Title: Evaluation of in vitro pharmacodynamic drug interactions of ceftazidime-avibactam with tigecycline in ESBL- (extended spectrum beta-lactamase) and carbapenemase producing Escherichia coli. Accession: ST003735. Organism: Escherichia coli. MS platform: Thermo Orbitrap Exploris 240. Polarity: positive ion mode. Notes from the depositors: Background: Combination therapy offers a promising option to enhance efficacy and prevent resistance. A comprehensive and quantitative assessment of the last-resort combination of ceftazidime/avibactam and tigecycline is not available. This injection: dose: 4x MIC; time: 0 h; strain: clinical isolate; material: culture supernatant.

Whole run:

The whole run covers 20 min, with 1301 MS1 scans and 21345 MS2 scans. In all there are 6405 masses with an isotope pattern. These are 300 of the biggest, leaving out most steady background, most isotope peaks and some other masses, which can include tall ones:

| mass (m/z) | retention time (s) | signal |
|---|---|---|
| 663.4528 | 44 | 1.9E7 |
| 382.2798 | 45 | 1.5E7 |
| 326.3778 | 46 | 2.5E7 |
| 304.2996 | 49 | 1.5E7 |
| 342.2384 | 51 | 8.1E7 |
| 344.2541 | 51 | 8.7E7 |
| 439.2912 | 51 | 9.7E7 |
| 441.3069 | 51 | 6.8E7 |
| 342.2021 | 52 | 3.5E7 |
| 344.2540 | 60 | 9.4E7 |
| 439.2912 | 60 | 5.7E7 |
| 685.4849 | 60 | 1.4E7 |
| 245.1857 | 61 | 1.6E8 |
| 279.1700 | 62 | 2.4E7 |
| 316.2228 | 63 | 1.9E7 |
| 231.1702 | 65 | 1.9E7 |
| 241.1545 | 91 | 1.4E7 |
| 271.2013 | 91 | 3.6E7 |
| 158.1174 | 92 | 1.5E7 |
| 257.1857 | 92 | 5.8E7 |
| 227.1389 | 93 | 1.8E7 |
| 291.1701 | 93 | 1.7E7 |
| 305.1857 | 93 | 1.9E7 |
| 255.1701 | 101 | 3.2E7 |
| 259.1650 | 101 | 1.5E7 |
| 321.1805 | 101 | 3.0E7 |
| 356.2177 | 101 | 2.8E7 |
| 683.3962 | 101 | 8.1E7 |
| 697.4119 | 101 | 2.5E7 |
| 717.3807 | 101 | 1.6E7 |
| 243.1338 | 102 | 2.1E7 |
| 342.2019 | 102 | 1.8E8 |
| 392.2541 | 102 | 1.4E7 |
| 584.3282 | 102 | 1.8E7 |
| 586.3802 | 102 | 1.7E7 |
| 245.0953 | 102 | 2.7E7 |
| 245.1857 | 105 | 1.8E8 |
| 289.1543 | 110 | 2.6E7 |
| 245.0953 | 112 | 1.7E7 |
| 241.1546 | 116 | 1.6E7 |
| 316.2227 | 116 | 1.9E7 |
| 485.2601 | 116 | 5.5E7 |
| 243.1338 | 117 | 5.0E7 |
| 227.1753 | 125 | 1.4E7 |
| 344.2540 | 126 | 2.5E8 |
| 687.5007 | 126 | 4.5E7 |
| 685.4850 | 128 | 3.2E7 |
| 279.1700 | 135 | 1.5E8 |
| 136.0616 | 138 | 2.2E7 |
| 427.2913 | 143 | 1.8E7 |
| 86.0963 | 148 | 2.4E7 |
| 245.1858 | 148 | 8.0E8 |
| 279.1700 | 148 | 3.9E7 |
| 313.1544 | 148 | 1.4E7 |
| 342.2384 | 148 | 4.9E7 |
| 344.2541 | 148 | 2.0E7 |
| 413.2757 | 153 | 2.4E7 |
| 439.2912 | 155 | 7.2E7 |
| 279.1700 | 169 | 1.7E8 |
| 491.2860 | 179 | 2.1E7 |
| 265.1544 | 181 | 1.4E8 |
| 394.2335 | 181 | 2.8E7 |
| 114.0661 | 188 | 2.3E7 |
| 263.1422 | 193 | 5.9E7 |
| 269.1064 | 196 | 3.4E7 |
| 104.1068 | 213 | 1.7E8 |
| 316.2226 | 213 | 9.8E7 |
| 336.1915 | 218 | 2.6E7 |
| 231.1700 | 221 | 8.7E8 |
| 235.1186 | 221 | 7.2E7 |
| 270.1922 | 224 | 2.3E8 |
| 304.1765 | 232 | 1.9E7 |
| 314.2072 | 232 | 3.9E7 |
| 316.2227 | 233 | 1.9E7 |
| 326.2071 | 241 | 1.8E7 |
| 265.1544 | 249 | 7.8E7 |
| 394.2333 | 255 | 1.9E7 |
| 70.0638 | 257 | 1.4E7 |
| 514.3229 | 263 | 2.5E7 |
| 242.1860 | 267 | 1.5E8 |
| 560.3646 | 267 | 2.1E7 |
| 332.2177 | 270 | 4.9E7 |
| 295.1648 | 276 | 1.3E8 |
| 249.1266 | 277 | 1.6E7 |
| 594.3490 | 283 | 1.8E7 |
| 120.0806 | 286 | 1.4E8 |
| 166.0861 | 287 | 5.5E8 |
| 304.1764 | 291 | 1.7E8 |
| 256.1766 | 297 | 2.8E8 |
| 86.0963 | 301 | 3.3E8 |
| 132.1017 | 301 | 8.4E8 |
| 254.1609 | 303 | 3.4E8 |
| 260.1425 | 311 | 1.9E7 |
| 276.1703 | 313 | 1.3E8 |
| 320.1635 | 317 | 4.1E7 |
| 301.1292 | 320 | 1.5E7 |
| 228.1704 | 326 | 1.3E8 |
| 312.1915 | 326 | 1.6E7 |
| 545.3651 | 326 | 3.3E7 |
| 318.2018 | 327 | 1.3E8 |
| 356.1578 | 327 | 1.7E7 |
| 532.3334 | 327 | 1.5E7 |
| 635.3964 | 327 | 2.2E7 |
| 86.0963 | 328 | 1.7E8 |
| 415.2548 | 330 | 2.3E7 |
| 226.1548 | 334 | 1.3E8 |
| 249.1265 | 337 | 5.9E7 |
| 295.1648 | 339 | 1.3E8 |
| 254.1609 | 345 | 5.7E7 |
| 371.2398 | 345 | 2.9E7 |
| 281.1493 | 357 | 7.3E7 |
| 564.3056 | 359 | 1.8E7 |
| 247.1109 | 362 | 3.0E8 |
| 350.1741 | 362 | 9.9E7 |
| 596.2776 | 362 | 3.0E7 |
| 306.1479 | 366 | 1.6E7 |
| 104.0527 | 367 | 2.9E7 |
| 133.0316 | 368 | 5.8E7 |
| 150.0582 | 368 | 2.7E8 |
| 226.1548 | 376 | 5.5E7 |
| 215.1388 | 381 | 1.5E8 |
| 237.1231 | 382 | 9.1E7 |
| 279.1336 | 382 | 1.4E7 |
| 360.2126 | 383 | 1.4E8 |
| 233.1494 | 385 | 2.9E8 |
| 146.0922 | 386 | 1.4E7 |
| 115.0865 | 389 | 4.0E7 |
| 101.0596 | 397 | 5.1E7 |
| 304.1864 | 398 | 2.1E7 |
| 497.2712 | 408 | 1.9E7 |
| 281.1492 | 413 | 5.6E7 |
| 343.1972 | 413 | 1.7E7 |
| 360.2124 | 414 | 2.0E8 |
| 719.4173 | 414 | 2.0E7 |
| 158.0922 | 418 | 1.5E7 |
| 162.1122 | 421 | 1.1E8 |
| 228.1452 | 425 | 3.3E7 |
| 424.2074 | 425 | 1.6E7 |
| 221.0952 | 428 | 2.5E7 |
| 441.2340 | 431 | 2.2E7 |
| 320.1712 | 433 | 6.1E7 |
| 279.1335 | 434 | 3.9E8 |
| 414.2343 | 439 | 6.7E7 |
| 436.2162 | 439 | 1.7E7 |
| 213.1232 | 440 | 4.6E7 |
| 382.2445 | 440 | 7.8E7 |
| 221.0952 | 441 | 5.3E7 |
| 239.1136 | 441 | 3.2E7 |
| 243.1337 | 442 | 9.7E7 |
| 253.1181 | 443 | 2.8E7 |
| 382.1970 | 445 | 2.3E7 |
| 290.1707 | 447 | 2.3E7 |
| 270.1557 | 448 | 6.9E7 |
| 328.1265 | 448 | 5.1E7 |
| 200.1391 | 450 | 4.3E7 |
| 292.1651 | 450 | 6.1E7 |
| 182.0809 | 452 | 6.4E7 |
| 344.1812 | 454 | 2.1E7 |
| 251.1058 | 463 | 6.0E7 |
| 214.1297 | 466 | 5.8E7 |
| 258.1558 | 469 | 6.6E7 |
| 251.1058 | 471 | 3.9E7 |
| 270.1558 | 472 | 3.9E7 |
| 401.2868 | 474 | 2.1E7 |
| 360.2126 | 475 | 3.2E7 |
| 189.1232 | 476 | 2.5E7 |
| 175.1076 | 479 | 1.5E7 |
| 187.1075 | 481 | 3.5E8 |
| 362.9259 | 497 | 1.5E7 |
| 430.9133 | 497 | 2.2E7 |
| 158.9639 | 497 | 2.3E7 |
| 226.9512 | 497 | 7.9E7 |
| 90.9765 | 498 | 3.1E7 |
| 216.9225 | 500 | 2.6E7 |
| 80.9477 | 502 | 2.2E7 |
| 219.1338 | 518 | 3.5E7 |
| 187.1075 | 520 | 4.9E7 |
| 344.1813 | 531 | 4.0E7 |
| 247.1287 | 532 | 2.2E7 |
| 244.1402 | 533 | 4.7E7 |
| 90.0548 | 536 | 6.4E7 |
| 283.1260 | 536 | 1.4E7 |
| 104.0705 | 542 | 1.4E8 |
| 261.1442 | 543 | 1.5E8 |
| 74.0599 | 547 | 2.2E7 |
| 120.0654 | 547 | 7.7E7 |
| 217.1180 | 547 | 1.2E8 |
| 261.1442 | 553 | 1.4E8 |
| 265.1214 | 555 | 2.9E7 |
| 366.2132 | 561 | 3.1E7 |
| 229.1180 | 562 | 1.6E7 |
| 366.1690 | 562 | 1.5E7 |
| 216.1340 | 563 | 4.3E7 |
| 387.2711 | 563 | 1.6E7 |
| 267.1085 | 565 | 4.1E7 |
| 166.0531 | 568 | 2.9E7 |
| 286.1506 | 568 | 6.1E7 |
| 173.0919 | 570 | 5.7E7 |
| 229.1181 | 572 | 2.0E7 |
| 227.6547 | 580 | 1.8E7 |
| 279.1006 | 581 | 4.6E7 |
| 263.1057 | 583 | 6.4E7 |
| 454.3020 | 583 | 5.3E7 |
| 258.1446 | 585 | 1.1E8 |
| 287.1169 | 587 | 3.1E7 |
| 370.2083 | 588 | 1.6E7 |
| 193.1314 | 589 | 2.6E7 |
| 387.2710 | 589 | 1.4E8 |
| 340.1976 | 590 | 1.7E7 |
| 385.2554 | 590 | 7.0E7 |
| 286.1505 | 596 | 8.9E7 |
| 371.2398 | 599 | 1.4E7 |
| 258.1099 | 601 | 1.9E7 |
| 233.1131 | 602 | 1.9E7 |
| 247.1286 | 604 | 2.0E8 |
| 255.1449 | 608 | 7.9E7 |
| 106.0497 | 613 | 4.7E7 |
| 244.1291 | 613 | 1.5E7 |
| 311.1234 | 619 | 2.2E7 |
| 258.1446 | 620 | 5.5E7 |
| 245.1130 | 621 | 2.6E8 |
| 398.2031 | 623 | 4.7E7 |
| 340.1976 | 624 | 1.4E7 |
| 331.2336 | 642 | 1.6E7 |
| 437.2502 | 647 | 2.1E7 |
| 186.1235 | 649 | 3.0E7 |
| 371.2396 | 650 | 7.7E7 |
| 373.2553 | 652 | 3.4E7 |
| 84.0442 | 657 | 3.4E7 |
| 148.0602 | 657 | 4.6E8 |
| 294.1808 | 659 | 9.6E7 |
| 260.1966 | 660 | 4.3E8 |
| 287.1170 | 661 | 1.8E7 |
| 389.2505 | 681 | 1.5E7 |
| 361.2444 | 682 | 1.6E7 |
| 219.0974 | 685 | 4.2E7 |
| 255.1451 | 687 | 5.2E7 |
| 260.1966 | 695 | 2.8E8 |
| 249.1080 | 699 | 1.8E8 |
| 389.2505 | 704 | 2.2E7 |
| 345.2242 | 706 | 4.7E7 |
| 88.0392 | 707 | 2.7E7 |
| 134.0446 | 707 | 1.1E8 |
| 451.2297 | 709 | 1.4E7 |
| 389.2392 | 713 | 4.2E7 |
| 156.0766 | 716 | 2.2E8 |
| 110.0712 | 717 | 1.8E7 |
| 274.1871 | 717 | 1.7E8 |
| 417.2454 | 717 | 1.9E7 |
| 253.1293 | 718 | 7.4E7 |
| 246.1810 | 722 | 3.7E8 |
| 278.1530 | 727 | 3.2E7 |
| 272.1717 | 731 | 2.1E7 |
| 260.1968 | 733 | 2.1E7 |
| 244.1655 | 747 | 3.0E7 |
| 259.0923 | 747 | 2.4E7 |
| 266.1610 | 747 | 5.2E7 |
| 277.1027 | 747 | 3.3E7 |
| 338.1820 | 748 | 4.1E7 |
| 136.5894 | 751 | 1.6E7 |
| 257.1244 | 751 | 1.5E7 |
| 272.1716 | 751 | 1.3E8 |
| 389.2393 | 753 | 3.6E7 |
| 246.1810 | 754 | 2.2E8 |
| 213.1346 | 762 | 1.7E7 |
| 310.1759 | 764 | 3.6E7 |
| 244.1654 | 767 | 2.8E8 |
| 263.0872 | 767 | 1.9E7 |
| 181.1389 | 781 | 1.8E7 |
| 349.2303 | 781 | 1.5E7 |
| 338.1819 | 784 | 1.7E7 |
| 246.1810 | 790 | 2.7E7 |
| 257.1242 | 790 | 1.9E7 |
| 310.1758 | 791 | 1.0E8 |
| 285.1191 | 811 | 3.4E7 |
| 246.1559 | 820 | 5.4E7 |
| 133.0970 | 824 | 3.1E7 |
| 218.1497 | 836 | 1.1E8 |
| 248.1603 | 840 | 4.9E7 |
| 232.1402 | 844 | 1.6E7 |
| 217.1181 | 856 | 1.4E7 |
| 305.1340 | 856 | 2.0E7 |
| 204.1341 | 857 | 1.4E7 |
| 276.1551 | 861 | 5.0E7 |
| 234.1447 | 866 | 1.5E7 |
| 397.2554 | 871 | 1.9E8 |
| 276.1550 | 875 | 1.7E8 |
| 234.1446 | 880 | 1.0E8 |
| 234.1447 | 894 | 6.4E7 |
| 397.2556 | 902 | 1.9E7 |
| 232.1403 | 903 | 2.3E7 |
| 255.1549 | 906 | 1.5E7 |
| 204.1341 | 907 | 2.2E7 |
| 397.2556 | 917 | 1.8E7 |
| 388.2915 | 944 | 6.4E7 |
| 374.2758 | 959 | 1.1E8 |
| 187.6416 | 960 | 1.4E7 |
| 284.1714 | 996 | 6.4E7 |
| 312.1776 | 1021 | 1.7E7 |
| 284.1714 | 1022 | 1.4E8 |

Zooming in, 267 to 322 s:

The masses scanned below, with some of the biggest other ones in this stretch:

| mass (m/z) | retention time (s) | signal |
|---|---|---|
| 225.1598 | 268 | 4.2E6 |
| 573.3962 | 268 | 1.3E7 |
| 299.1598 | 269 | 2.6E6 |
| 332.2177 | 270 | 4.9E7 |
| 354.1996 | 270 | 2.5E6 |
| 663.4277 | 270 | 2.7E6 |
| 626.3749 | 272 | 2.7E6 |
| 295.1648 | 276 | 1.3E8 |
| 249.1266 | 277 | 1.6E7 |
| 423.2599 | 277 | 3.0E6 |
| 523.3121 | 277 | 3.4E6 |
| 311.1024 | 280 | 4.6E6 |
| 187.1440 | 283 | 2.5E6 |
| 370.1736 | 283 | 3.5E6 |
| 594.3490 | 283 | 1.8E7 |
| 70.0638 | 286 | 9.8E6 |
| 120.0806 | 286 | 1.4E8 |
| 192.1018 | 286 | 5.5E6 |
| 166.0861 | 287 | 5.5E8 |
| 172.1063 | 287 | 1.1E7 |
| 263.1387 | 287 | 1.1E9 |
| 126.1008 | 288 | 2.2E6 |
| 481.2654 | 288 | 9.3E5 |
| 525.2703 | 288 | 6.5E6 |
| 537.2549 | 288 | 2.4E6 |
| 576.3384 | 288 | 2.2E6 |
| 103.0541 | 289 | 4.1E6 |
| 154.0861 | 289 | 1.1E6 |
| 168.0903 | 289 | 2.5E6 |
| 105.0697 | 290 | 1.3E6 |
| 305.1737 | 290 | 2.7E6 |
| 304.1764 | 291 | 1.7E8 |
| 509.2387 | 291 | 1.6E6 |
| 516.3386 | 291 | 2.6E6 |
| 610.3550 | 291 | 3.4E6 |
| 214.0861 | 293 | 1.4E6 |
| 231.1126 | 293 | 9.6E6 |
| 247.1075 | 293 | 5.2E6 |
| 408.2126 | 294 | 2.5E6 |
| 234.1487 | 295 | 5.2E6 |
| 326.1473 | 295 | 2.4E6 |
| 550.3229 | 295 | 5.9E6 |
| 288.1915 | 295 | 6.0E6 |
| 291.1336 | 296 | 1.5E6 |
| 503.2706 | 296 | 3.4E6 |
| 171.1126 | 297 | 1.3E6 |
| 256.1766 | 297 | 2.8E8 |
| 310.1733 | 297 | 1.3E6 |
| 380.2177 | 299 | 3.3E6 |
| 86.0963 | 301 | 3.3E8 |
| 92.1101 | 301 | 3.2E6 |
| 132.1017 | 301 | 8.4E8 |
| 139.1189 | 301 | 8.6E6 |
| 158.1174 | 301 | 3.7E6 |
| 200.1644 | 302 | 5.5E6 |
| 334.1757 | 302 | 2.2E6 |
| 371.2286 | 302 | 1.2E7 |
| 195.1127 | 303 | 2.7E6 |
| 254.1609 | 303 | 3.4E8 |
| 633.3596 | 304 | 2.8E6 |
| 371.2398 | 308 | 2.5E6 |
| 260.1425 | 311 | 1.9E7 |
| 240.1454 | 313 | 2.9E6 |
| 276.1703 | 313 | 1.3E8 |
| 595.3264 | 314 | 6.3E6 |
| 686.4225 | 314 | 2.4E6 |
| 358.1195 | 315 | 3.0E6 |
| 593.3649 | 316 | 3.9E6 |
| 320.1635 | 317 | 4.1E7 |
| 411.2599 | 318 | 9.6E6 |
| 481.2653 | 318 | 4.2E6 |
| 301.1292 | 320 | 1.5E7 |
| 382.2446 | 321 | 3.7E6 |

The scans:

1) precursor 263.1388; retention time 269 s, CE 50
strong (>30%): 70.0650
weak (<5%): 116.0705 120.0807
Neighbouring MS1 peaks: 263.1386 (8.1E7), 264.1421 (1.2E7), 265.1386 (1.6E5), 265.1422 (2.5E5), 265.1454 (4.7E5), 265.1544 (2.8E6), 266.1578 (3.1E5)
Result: [M+H]+ of C14H18N2O3; a weak lead is Prolylyphenylalanine, O=C(O)C(Cc1ccccc1)NC(=O)C1CCCN1 or something close to it. (p = 0.58). Class: Carboxylic acids and derivatives.
Fragment ions:
  m/z 70.0650 C4H8N+
  m/z 120.0807 C8H10N+

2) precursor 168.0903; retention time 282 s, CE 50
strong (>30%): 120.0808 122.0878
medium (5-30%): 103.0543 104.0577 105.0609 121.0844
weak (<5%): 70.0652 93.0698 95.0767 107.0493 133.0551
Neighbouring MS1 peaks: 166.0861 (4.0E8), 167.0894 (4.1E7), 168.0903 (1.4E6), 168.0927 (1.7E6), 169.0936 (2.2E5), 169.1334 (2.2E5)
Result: Small ions: 120.0808 C8H10N+, 103.0543 C8H7+. Often a marker: 120.0808 (phenylalanine immonium); isomers are possible. No formula scored well. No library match.

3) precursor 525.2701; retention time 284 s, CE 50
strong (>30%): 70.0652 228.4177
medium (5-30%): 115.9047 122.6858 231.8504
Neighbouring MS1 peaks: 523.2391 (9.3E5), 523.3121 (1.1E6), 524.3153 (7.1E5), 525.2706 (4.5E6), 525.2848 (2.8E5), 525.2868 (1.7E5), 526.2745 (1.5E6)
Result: This mass peaks at the same time as that of scan 1, and the two masses fit one molecule, C14H18N2O3, as [M+H]+ there and [2M+H]+ here. So this ion is probably C28H37N4O6+.

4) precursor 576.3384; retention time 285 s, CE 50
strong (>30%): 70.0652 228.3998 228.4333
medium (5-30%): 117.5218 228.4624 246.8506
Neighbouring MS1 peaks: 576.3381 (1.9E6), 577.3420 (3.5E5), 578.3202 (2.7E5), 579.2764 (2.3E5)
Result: Best ion formula, uncertain: C29H46N5O7+. This scan alone may not settle the call. Much of the strong signal is not assigned to this ion.

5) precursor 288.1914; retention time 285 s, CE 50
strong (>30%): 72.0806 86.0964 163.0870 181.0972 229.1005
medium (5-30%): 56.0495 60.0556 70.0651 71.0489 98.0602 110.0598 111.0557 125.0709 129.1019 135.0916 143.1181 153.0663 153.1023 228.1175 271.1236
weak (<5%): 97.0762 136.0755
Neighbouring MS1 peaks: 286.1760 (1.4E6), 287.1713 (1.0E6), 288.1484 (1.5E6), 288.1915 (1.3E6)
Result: Ion formula C13H26N3O4+; adduct and structure open. This scan alone may not settle the call. Much of the strong signal is not assigned to this ion. The spectrum may be mixed.

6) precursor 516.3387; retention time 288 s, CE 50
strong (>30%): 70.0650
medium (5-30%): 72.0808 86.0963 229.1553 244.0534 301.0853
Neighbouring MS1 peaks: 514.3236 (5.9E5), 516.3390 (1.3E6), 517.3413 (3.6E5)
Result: Small ions: 86.0963 C5H12N+, 72.0808 C4H10N+, 70.0650 C4H8N+. Often a marker: 70.0650 (proline immonium); isomers are possible. No formula scored well. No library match.

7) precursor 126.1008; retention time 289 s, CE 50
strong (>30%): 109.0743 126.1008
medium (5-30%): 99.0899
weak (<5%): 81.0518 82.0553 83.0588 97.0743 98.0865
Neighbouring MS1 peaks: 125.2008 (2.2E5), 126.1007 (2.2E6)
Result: Losses from the precursor: NH3 to 109.0743, HCN to 99.0899. No formula scored well. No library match.

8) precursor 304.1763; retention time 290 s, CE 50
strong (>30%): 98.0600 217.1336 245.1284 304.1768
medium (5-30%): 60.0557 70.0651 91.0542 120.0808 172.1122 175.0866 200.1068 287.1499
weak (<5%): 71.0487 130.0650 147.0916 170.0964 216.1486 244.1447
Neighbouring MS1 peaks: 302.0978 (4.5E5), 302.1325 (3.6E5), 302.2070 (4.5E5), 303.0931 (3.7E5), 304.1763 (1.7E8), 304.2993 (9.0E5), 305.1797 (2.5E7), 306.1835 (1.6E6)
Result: Likely N=C(N)NCCCC1NC(=O)C(Cc2ccccc2)NC1=O or a close isomer (C15H21N5O2, [M+H]+). (p = 0.77). Class: Carboxylic acids and derivatives.
Fragment ions:
  m/z 70.0651 C4H8N+
  m/z 91.0542 C7H7+
  m/z 98.0600 C5H8NO+
  m/z 120.0808 C8H10N+
  m/z 130.0650 C9H8N+
  m/z 172.1122 C12H14N+
  m/z 175.0866 C10H11N2O+
  m/z 200.1068 C13H14NO+
  m/z 217.1336 C13H17N2O+ (loss of C2H5N3O)
  m/z 244.1447 C14H18N3O+ (loss of CH4N2O)
  m/z 245.1284 C14H17N2O2+ (loss of CH5N3)
  m/z 287.1499 C15H19N4O2+ (loss of NH3)
  m/z 304.1768 C15H22N5O2+ precursor

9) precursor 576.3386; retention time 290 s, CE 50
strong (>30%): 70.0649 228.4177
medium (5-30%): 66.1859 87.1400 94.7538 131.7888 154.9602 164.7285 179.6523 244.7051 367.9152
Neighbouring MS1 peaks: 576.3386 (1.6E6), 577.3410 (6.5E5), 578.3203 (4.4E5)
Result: Best ion formula, uncertain: C29H46N5O7+. This scan alone may not settle the call. Much of the strong signal is not assigned to this ion.

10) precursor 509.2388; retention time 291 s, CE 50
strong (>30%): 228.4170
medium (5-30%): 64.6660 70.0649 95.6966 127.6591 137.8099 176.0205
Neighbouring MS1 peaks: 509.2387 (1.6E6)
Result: Best ion formula, uncertain: C27H33N4O6+. This ion alone may not settle the call. Much of the strong signal is not assigned to this ion.

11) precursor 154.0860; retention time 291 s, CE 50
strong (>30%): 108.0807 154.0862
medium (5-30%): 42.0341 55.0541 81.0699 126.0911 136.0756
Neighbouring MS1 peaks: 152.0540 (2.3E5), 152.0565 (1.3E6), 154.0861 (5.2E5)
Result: Ion formula C8H12NO2+; adduct and structure open. (p = 1.00).
Fragment ions:
  m/z 42.0341 C2H4N+
  m/z 55.0541 C4H7+ (loss of C4H5NO2)
  m/z 81.0699 C6H9+ (loss of C2H3NO2)
  m/z 108.0807 C7H10N+ (loss of CH2O2)
  m/z 126.0911 C7H12NO+ (loss of CO)
  m/z 136.0756 C8H10NO+ (loss of H2O)
  m/z 154.0862 C8H12NO2+ precursor

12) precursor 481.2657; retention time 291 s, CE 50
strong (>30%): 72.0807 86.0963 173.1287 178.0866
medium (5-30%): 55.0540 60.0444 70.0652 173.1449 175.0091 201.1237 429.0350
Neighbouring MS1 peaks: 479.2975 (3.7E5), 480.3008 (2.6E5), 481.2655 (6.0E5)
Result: Ion C23H37N4O7+, likely [M+H]+ of C23H36N4O7; structure open. (p = 0.96). Class: Polypeptides.
Fragment ions:
  m/z 55.0540 C4H7+
  m/z 60.0444 C2H6NO+
  m/z 70.0652 C4H8N+
  m/z 72.0807 C4H10N+
  m/z 86.0963 C5H12N+
  m/z 173.1287 C8H17N2O2+
  m/z 178.0866 C10H12NO2+
  m/z 201.1237 C9H17N2O3+
Possible structures for C23H36N4O7 [M+H]+ (probability):
  0.15 CC(C)CC(NC(=O)C(N)CO)C(=O)NC(C(=O)NC(Cc1ccc(O)cc1)C(=O)O)C(C)C (in silico)
  0.04 CCC(C)C(NC(=O)C(N)CO)C(=O)NC(C(=O)NC(Cc1ccc(O)cc1)C(=O)O)C(C)C (in silico)
  0.81 none of these

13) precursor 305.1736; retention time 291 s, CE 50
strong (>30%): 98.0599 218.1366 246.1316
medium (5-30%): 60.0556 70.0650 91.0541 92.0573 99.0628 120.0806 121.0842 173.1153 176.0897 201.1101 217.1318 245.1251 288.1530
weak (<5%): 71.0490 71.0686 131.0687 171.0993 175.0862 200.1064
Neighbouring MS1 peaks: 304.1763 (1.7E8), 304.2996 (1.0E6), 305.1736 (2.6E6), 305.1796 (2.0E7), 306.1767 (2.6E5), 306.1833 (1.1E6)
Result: Small ions: 120.0806 C8H10N+, 98.0599 C5H8NO+, 91.0541 C7H7+, 70.0650 C4H8N+. Often a marker: 91.0541 (benzyl or tropylium); isomers are possible. No formula scored well. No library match. The spectrum may be mixed.

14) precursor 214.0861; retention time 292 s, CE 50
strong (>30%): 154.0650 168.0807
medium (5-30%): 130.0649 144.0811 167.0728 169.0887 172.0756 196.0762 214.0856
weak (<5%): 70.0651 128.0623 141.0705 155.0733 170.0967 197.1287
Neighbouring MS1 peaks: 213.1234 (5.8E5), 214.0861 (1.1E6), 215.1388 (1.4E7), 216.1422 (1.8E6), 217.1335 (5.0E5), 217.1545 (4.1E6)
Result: Ion C13H12NO2+, likely [M+H]+ of C13H11NO2; structure open. (p = 0.94).
Fragment ions:
  m/z 130.0649 C9H8N+ (loss of C4H4O2)
  m/z 144.0811 C10H10N+ (loss of C3H2O2)
  m/z 154.0650 C11H8N+ (loss of C2H4O2)
  m/z 167.0728 C12H9N+•
  m/z 168.0807 C12H10N+ (loss of CH2O2)
  m/z 172.0756 C11H10NO+ (loss of C2H2O)
  m/z 196.0762 C13H10NO+ (loss of H2O)
  m/z 214.0856 C13H12NO2+ precursor
Possible structures for C13H11NO2 [M+H]+ (probability):
  0.07 5-(1H-indol-3-yl)penta-2,4-dienoic acid, O=C(O)C=CC=Cc1c[nH]c2ccccc12
  0.05 2-(3H-pyrrolo[1,2-a]indol-3-yl)acetic acid, O=C(O)CC1C=Cn2c1cc1ccccc12
  0.88 none of these

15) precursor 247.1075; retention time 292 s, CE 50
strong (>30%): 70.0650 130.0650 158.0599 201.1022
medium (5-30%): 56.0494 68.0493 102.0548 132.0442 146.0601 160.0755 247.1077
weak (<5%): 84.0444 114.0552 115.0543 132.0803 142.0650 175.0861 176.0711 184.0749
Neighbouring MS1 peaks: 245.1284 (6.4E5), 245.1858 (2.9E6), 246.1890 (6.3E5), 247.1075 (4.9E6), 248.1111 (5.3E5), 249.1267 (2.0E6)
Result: Ion C13H15N2O3+, likely [M+H]+ of C13H14N2O3; structure open. (p = 0.97). Class: Carboxylic acids and derivatives.
Fragment ions:
  m/z 56.0494 C3H6N+
  m/z 68.0493 C4H6N+
  m/z 70.0650 C4H8N+
  m/z 102.0548 C4H8NO2+
  m/z 130.0650 C9H8N+
  m/z 132.0442 C8H6NO+
  m/z 132.0803 C9H10N+
  m/z 146.0601 C9H8NO+
  m/z 158.0599 C10H8NO+ (loss of C3H7NO2)
  m/z 160.0755 C10H10NO+ (loss of C3H5NO2)
  m/z 201.1022 C12H13N2O+ (loss of CH2O2)
  m/z 247.1077 C13H15N2O3+ precursor
Possible structures for C13H14N2O3 [M+H]+ (probability):
  0.10 CC1NC(C(=O)O)CC12C(=O)Nc1ccccc12 (in silico)
  0.03 CC1NC(C)C2(OC1=O)C(=O)Nc1ccccc12 (in silico)
  0.87 none of these

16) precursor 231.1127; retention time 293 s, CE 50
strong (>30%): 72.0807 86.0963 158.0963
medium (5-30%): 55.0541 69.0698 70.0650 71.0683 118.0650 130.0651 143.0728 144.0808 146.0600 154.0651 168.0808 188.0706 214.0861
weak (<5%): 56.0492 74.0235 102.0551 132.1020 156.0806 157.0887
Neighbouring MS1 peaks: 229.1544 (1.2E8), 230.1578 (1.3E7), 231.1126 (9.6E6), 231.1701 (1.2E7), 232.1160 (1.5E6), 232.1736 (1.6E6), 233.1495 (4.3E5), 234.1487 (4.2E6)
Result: [M+H]+ of C13H14N2O2, probably Tetrahydroharman-3-carboxylic acid, CC1NC(C(=O)O)Cc2c1[nH]c1ccccc21. (p = 0.77) The spectrum may be mixed.
Fragment ions:
  m/z 55.0541 C4H7+
  m/z 69.0698 C5H9+
  m/z 70.0650 C4H8N+
  m/z 72.0807 C4H10N+
  m/z 74.0235 C2H4NO2+
  m/z 118.0650 C8H8N+
  m/z 130.0651 C9H8N+ indolylmethyl (quinolinium)
  m/z 143.0728 C10H9N+•
  m/z 144.0808 C10H10N+ (loss of C3H5NO2)
  m/z 146.0600 C9H8NO+ (loss of C4H7NO)
  m/z 154.0651 C11H8N+ (loss of C2H7NO2)
  m/z 158.0963 C11H12N+ (loss of C2H3NO2)
  m/z 168.0808 C12H10N+ (loss of CH5NO2)
  m/z 188.0706 C11H10NO2+ (loss of C2H5N)
  m/z 214.0861 C13H12NO2+ (loss of NH3)
Possible structures for C13H14N2O2 [M+H]+ (probability):
  0.77 Tetrahydroharman-3-carboxylic acid, CC1NC(C(=O)O)Cc2c1[nH]c1ccccc21
  0.04 CC1c2c([nH]c3ccccc23)CNC1C(=O)O
  0.19 none of these

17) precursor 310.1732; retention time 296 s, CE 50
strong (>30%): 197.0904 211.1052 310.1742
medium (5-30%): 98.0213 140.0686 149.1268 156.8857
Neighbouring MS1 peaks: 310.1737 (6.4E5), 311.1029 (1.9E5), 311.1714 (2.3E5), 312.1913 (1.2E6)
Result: Appears at about the same time as scan 5, and together they fit one molecule, C13H25N3O4, as [M+H]+ there and [M+Na]+ here. So this ion is probably C13H25N3NaO4+.
Fragment ions:
  m/z 98.0213 C2H5NNaO2+
  m/z 140.0686 C5H11NNaO2+
  m/z 197.0904 C7H14N2NaO3+
  m/z 211.1052 C8H16N2NaO3+ (loss of C5H9NO)
  m/z 310.1742 C13H25N3NaO4+ precursor

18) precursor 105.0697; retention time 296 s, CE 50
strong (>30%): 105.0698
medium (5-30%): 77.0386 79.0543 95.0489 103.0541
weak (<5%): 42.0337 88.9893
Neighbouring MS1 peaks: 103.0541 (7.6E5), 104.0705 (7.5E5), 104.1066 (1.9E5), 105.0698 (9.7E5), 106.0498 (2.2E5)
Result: Ion formula C8H9+; adduct and structure open. May be an in-source fragment. (p = 1.00).
Fragment ions:
  m/z 77.0386 C6H5+ (loss of C2H4)
  m/z 79.0543 C6H7+ (loss of C2H2)
  m/z 105.0698 C8H9+ precursor

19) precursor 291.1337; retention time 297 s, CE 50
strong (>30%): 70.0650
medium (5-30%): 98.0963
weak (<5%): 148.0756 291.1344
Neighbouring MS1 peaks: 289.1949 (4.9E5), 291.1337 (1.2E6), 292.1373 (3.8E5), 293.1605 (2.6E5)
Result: Ion C15H19N2O4+, likely [M+H]+ of C15H18N2O4; structure open. (p = 0.97). Class: Carboxylic acids and derivatives.
Fragment ions:
  m/z 70.0650 C4H8N+
  m/z 98.0963 C6H12N+
  m/z 148.0756 C9H10NO+
  m/z 291.1344 C15H19N2O4+ precursor

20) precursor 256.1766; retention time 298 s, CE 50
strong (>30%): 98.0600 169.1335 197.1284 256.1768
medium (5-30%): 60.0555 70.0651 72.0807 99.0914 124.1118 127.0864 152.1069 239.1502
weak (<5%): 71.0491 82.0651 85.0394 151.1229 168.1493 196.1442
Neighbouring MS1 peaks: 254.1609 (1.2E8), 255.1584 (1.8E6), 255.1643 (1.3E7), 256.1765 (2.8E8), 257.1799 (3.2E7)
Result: Ion formula C11H22N5O2+; adduct and structure open. (p = 0.99). Class: Carboxylic acids and derivatives.
Fragment ions:
  m/z 70.0651 C4H8N+
  m/z 71.0491 C4H7O+
  m/z 72.0807 C4H10N+
  m/z 98.0600 C5H8NO+
  m/z 99.0914 C5H11N2+
  m/z 124.1118 C8H14N+
  m/z 127.0864 C6H11N2O+
  m/z 152.1069 C9H14NO+
  m/z 169.1335 C9H17N2O+ (loss of C2H5N3O)
  m/z 197.1284 C10H17N2O2+ (loss of CH5N3)
  m/z 239.1502 C11H19N4O2+ (loss of NH3)
  m/z 256.1768 C11H22N5O2+ precursor

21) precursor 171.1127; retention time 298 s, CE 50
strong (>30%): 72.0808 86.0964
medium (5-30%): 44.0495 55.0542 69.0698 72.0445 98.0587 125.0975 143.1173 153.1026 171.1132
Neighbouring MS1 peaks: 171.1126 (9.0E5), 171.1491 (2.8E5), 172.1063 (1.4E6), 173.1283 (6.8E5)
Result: Ion formula C8H15N2O2+; adduct and structure open. (p = 1.00).
Fragment ions:
  m/z 44.0495 C2H6N+
  m/z 55.0542 C4H7+
  m/z 69.0698 C5H9+
  m/z 72.0445 C3H6NO+ (loss of C5H9NO)
  m/z 72.0808 C4H10N+ (loss of C4H5NO2)
  m/z 86.0964 C5H12N+ (loss of C3H3NO2)
  m/z 143.1173 C7H15N2O+ (loss of CO)
  m/z 153.1026 C8H13N2O+ (loss of H2O)
  m/z 171.1132 C8H15N2O2+ precursor

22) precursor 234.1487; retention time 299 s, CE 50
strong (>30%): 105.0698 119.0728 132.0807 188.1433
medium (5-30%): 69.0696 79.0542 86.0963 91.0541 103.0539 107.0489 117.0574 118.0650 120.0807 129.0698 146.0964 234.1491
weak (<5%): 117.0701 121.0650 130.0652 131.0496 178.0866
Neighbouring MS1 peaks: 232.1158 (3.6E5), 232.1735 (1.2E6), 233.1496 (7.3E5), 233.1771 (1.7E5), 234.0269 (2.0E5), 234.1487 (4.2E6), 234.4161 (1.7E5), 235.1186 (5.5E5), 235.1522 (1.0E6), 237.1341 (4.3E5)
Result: Ion formula C14H20NO2+; adduct and structure open. (p = 1.00).
Fragment ions:
  m/z 69.0696 C5H9+
  m/z 79.0542 C6H7+
  m/z 86.0963 C5H12N+
  m/z 91.0541 C7H7+
  m/z 103.0539 C8H7+
  m/z 105.0698 C8H9+
  m/z 107.0489 C7H7O+
  m/z 117.0701 C9H9+
  m/z 118.0650 C8H8N+
  m/z 119.0728 C8H9N+•
  m/z 120.0807 C8H10N+
  m/z 129.0698 C10H9+
  m/z 132.0807 C9H10N+
  m/z 146.0964 C10H12N+ (loss of C4H8O2)
  m/z 188.1433 C13H18N+ (loss of CH2O2)
  m/z 234.1491 C14H20NO2+ precursor

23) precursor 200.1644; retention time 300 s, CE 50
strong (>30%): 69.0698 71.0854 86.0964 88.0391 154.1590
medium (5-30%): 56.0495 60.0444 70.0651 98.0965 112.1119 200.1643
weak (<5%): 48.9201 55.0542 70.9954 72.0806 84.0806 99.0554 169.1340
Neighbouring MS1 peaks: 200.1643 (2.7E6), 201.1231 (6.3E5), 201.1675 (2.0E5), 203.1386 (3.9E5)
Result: Ion C11H22NO2+, likely [M+H]+ of C11H21NO2; structure open. (p = 0.75).
Fragment ions:
  m/z 55.0542 C4H7+
  m/z 56.0495 C3H6N+
  m/z 60.0444 C2H6NO+
  m/z 69.0698 C5H9+
  m/z 70.0651 C4H8N+
  m/z 71.0854 C5H11+
  m/z 84.0806 C5H10N+
  m/z 86.0964 C5H12N+
  m/z 88.0391 C3H6NO2+
  m/z 98.0965 C6H12N+
  m/z 112.1119 C7H14N+ (loss of C4H8O2)
  m/z 154.1590 C10H20N+ (loss of CH2O2)
  m/z 200.1643 C11H22NO2+ precursor

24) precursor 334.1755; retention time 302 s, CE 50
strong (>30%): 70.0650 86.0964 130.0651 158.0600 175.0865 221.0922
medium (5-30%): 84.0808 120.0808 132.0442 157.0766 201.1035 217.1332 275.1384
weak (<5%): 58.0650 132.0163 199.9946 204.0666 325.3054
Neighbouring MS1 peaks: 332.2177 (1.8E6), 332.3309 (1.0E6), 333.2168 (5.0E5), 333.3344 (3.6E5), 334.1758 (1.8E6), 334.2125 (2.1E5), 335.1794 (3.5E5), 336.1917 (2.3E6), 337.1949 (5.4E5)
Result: Ion C17H24N3O4+, likely [M+H]+ of C17H23N3O4; structure open. (p = 0.88). Class: Carboxylic acids and derivatives.
Fragment ions:
  m/z 70.0650 C4H8N+
  m/z 84.0808 C5H10N+
  m/z 86.0964 C5H12N+
  m/z 120.0808 C8H10N+
  m/z 130.0651 C9H8N+
  m/z 132.0442 C8H6NO+
  m/z 157.0766 C10H9N2+
  m/z 158.0600 C10H8NO+
  m/z 175.0865 C10H11N2O+
  m/z 217.1332 C13H17N2O+
  m/z 221.0922 C11H13N2O3+
  m/z 275.1384 C15H19N2O3+ (loss of C2H5NO)
Possible structures for C17H23N3O4 [M+H]+ (probability):
  0.11 CC(C)CC(NC(=O)C(N)CC1C(=O)Nc2ccccc21)C(=O)O
  0.03 CC(C)CC(N)C(=O)NC(CC1C(=O)Nc2ccccc21)C(=O)O (in silico)
  0.86 none of these

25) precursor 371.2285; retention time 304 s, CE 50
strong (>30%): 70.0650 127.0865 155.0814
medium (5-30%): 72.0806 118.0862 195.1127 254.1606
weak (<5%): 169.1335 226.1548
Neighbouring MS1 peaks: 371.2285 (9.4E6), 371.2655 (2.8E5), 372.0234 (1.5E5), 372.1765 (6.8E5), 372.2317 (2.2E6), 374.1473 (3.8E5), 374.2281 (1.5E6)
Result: Ion C17H31N4O5+, likely [M+H]+ of C17H30N4O5; structure open. (p = 1.00). Class: Polypeptides.
Fragment ions:
  m/z 70.0650 C4H8N+
  m/z 72.0806 C4H10N+
  m/z 118.0862 C5H12NO2+
  m/z 127.0865 C6H11N2O+
  m/z 155.0814 C7H11N2O2+
  m/z 195.1127 C10H15N2O2+
Possible structures for C17H30N4O5 [M+H]+ (probability):
  0.22 CC(C)C(NC(=O)C(NC(=O)C1CCCN1C(=O)CN)C(C)C)C(=O)O (in silico)
  0.78 none of these

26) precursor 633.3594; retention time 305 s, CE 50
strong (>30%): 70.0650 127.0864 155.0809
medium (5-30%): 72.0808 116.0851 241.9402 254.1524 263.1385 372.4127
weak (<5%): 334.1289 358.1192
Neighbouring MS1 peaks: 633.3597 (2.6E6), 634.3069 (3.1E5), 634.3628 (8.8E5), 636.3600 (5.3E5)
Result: Ion C31H49N6O8+, likely [M+H]+ of C31H48N6O8; structure open. (p = 0.91). Class: Polypeptides.
Fragment ions:
  m/z 70.0650 C4H8N+
  m/z 72.0808 C4H10N+
  m/z 127.0864 C6H11N2O+
  m/z 155.0809 C7H11N2O2+
  m/z 254.1524 C15H18N4+•
  m/z 263.1385 C14H19N2O3+

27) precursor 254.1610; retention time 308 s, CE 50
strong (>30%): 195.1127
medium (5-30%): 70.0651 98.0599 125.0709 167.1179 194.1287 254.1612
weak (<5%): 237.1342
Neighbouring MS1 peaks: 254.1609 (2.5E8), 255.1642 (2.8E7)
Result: Ion formula C11H20N5O2+; adduct and structure open. (p = 1.00). Class: Carboxylic acids and derivatives.
Fragment ions:
  m/z 70.0651 C4H8N+
  m/z 98.0599 C5H8NO+
  m/z 125.0709 C6H9N2O+
  m/z 167.1179 C9H15N2O+ (loss of C2H5N3O)
  m/z 194.1287 C10H16N3O+ (loss of CH4N2O)
  m/z 195.1127 C10H15N2O2+ (loss of CH5N3)
  m/z 254.1612 C11H20N5O2+ precursor

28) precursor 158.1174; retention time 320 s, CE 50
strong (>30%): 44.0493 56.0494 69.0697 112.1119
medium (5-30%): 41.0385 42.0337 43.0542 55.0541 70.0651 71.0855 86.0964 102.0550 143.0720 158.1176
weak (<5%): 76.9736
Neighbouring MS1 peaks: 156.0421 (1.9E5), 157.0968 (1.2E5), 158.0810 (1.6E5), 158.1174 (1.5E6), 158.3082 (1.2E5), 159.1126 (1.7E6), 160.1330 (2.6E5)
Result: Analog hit: Azepane-2-carboxylic acid | O=C(O)C1CCCCCN1 | [M+H]+ | delta +14.0157 | +CH2. Likely C8H15NO2, observed as [M+H]+. Probably one more CH2 (methylated form or homolog); the site is not known. Treat the relationship as a lead only.
Fragment ions:
  m/z 41.0385 C3H5+
  m/z 42.0337 C2H4N+
  m/z 43.0542 C3H7+
  m/z 44.0493 C2H6N+
  m/z 55.0541 C4H7+
  m/z 56.0494 C3H6N+
  m/z 69.0697 C5H9+ (loss of C3H7NO2)
  m/z 70.0651 C4H8N+ (loss of C4H8O2)
  m/z 112.1119 C7H14N+ (loss of CH2O2)
  m/z 158.1176 C8H16NO2+ precursor

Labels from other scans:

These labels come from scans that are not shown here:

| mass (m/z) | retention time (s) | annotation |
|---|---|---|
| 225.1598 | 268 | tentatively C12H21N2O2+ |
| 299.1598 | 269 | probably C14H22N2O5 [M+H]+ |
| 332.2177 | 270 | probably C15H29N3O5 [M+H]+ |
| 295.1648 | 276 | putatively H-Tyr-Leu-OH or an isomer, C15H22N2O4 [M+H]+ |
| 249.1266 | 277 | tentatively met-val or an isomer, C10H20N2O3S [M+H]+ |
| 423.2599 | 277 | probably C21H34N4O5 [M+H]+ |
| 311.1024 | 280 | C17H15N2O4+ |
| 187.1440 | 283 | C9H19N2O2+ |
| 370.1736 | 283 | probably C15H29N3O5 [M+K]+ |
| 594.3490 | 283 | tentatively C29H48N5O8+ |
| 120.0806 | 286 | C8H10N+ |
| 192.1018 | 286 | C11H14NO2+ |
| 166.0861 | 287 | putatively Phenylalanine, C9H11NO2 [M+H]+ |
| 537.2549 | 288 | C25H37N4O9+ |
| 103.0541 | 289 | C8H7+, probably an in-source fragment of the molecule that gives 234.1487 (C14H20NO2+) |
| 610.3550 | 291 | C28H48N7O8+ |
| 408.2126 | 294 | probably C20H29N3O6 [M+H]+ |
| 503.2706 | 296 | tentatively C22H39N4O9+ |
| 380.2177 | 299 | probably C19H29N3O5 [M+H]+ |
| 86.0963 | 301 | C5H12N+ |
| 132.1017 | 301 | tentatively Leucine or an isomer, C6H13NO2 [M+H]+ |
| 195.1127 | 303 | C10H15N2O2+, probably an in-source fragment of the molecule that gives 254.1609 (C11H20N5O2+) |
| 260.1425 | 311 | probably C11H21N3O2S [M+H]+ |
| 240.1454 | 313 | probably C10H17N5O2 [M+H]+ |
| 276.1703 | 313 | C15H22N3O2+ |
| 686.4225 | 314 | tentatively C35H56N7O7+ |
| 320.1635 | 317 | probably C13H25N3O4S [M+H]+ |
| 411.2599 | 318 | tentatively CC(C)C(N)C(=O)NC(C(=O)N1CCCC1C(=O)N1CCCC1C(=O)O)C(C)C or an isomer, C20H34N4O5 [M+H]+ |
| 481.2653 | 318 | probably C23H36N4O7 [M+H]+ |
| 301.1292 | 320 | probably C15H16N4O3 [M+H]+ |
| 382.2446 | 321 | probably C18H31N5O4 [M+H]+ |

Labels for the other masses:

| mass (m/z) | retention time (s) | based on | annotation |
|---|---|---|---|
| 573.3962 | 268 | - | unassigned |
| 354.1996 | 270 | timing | probably [M+Na]+ of the molecule that gives 332.2177 (C15H29N3O5) |
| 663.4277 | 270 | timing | probably [2M+H]+ of the molecule that gives 332.2177 (C15H29N3O5) |
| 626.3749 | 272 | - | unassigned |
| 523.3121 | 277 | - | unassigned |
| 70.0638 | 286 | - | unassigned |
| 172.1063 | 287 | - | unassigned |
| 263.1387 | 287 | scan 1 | tentatively Prolylyphenylalanine or an isomer, C14H18N2O3 [M+H]+ |
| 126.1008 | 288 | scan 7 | unassigned |
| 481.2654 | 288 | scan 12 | probably C23H36N4O7 [M+H]+ |
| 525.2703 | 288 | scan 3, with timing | probably [2M+H]+ of the molecule that gives 263.1387 (tentatively Prolylyphenylalanine or an isomer) |
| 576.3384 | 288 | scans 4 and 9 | tentatively C29H46N5O7+ (the spectrum may be mixed) |
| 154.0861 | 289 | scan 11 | C8H12NO2+ |
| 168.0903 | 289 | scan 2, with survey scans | probably an isotope peak of 166.0861 |
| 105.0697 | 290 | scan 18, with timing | C8H9+, probably an in-source fragment of the molecule that gives 234.1487 (C14H20NO2+) |
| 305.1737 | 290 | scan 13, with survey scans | probably an isotope peak of 304.1764 |
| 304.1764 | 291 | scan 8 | likely N=C(N)NCCCC1NC(=O)C(Cc2ccccc2)NC1=O or an isomer, C15H21N5O2 [M+H]+ |
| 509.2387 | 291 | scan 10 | tentatively C27H33N4O6+ (the spectrum may be mixed) |
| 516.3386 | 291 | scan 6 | unassigned |
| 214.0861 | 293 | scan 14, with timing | probably [M+H-NH3]+ of the molecule that gives 231.1126 (likely Tetrahydroharman-3-carboxylic acid) |
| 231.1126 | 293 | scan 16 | likely Tetrahydroharman-3-carboxylic acid, C13H14N2O2 [M+H]+ (the spectrum may be mixed) |
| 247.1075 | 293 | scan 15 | probably C13H14N2O3 [M+H]+ |
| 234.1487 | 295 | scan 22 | C14H20NO2+ |
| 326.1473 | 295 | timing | probably [M+K]+ of the molecule that gives 310.1733 (C13H25N3O4) |
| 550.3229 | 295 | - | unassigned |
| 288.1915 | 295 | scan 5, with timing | probably [M+H]+ of the molecule that gives 310.1733 (C13H25N3O4) |
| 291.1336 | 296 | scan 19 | probably C15H18N2O4 [M+H]+ |
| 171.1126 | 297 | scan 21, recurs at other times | C8H15N2O2+ (perhaps background, or a peak's tail) |
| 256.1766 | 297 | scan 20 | C11H22N5O2+ |
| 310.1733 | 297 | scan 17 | probably C13H25N3O4 [M+Na]+ |
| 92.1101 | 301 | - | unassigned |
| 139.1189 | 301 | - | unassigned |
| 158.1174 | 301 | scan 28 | probably C8H15NO2 [M+H]+ |
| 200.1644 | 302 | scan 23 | probably C11H21NO2 [M+H]+ |
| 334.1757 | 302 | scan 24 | probably C17H23N3O4 [M+H]+ |
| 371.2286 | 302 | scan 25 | probably C17H30N4O5 [M+H]+ |
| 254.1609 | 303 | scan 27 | C11H20N5O2+ |
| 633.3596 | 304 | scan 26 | probably C31H48N6O8 [M+H]+ |
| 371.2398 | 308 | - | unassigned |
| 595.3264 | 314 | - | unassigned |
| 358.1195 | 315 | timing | probably [M+K]+ of the molecule that gives 320.1635 (C13H25N3O4S) |
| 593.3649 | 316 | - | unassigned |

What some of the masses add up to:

- At 270 s, 3 masses probably come from one molecule, C15H29N3O5: 332.2177 [M+H]+, 354.1996 [M+Na]+ and 663.4277 [2M+H]+.
- At 287 s, 2 masses probably come from one molecule, tentatively Prolylyphenylalanine or an isomer (C14H18N2O3): 263.1387 [M+H]+ and 525.2703 [2M+H]+.
- At 293 s, 2 masses probably come from one molecule, likely Tetrahydroharman-3-carboxylic acid (C13H14N2O2): 231.1126 [M+H]+ and 214.0861 [M+H-NH3]+.
- At 297 s, 3 masses probably come from one molecule, C13H25N3O4: 310.1733 [M+Na]+, 288.1915 [M+H]+ and 326.1473 [M+K]+.
- At 317 s, 2 masses probably come from one molecule, C13H25N3O4S: 320.1635 [M+H]+ and 358.1195 [M+K]+.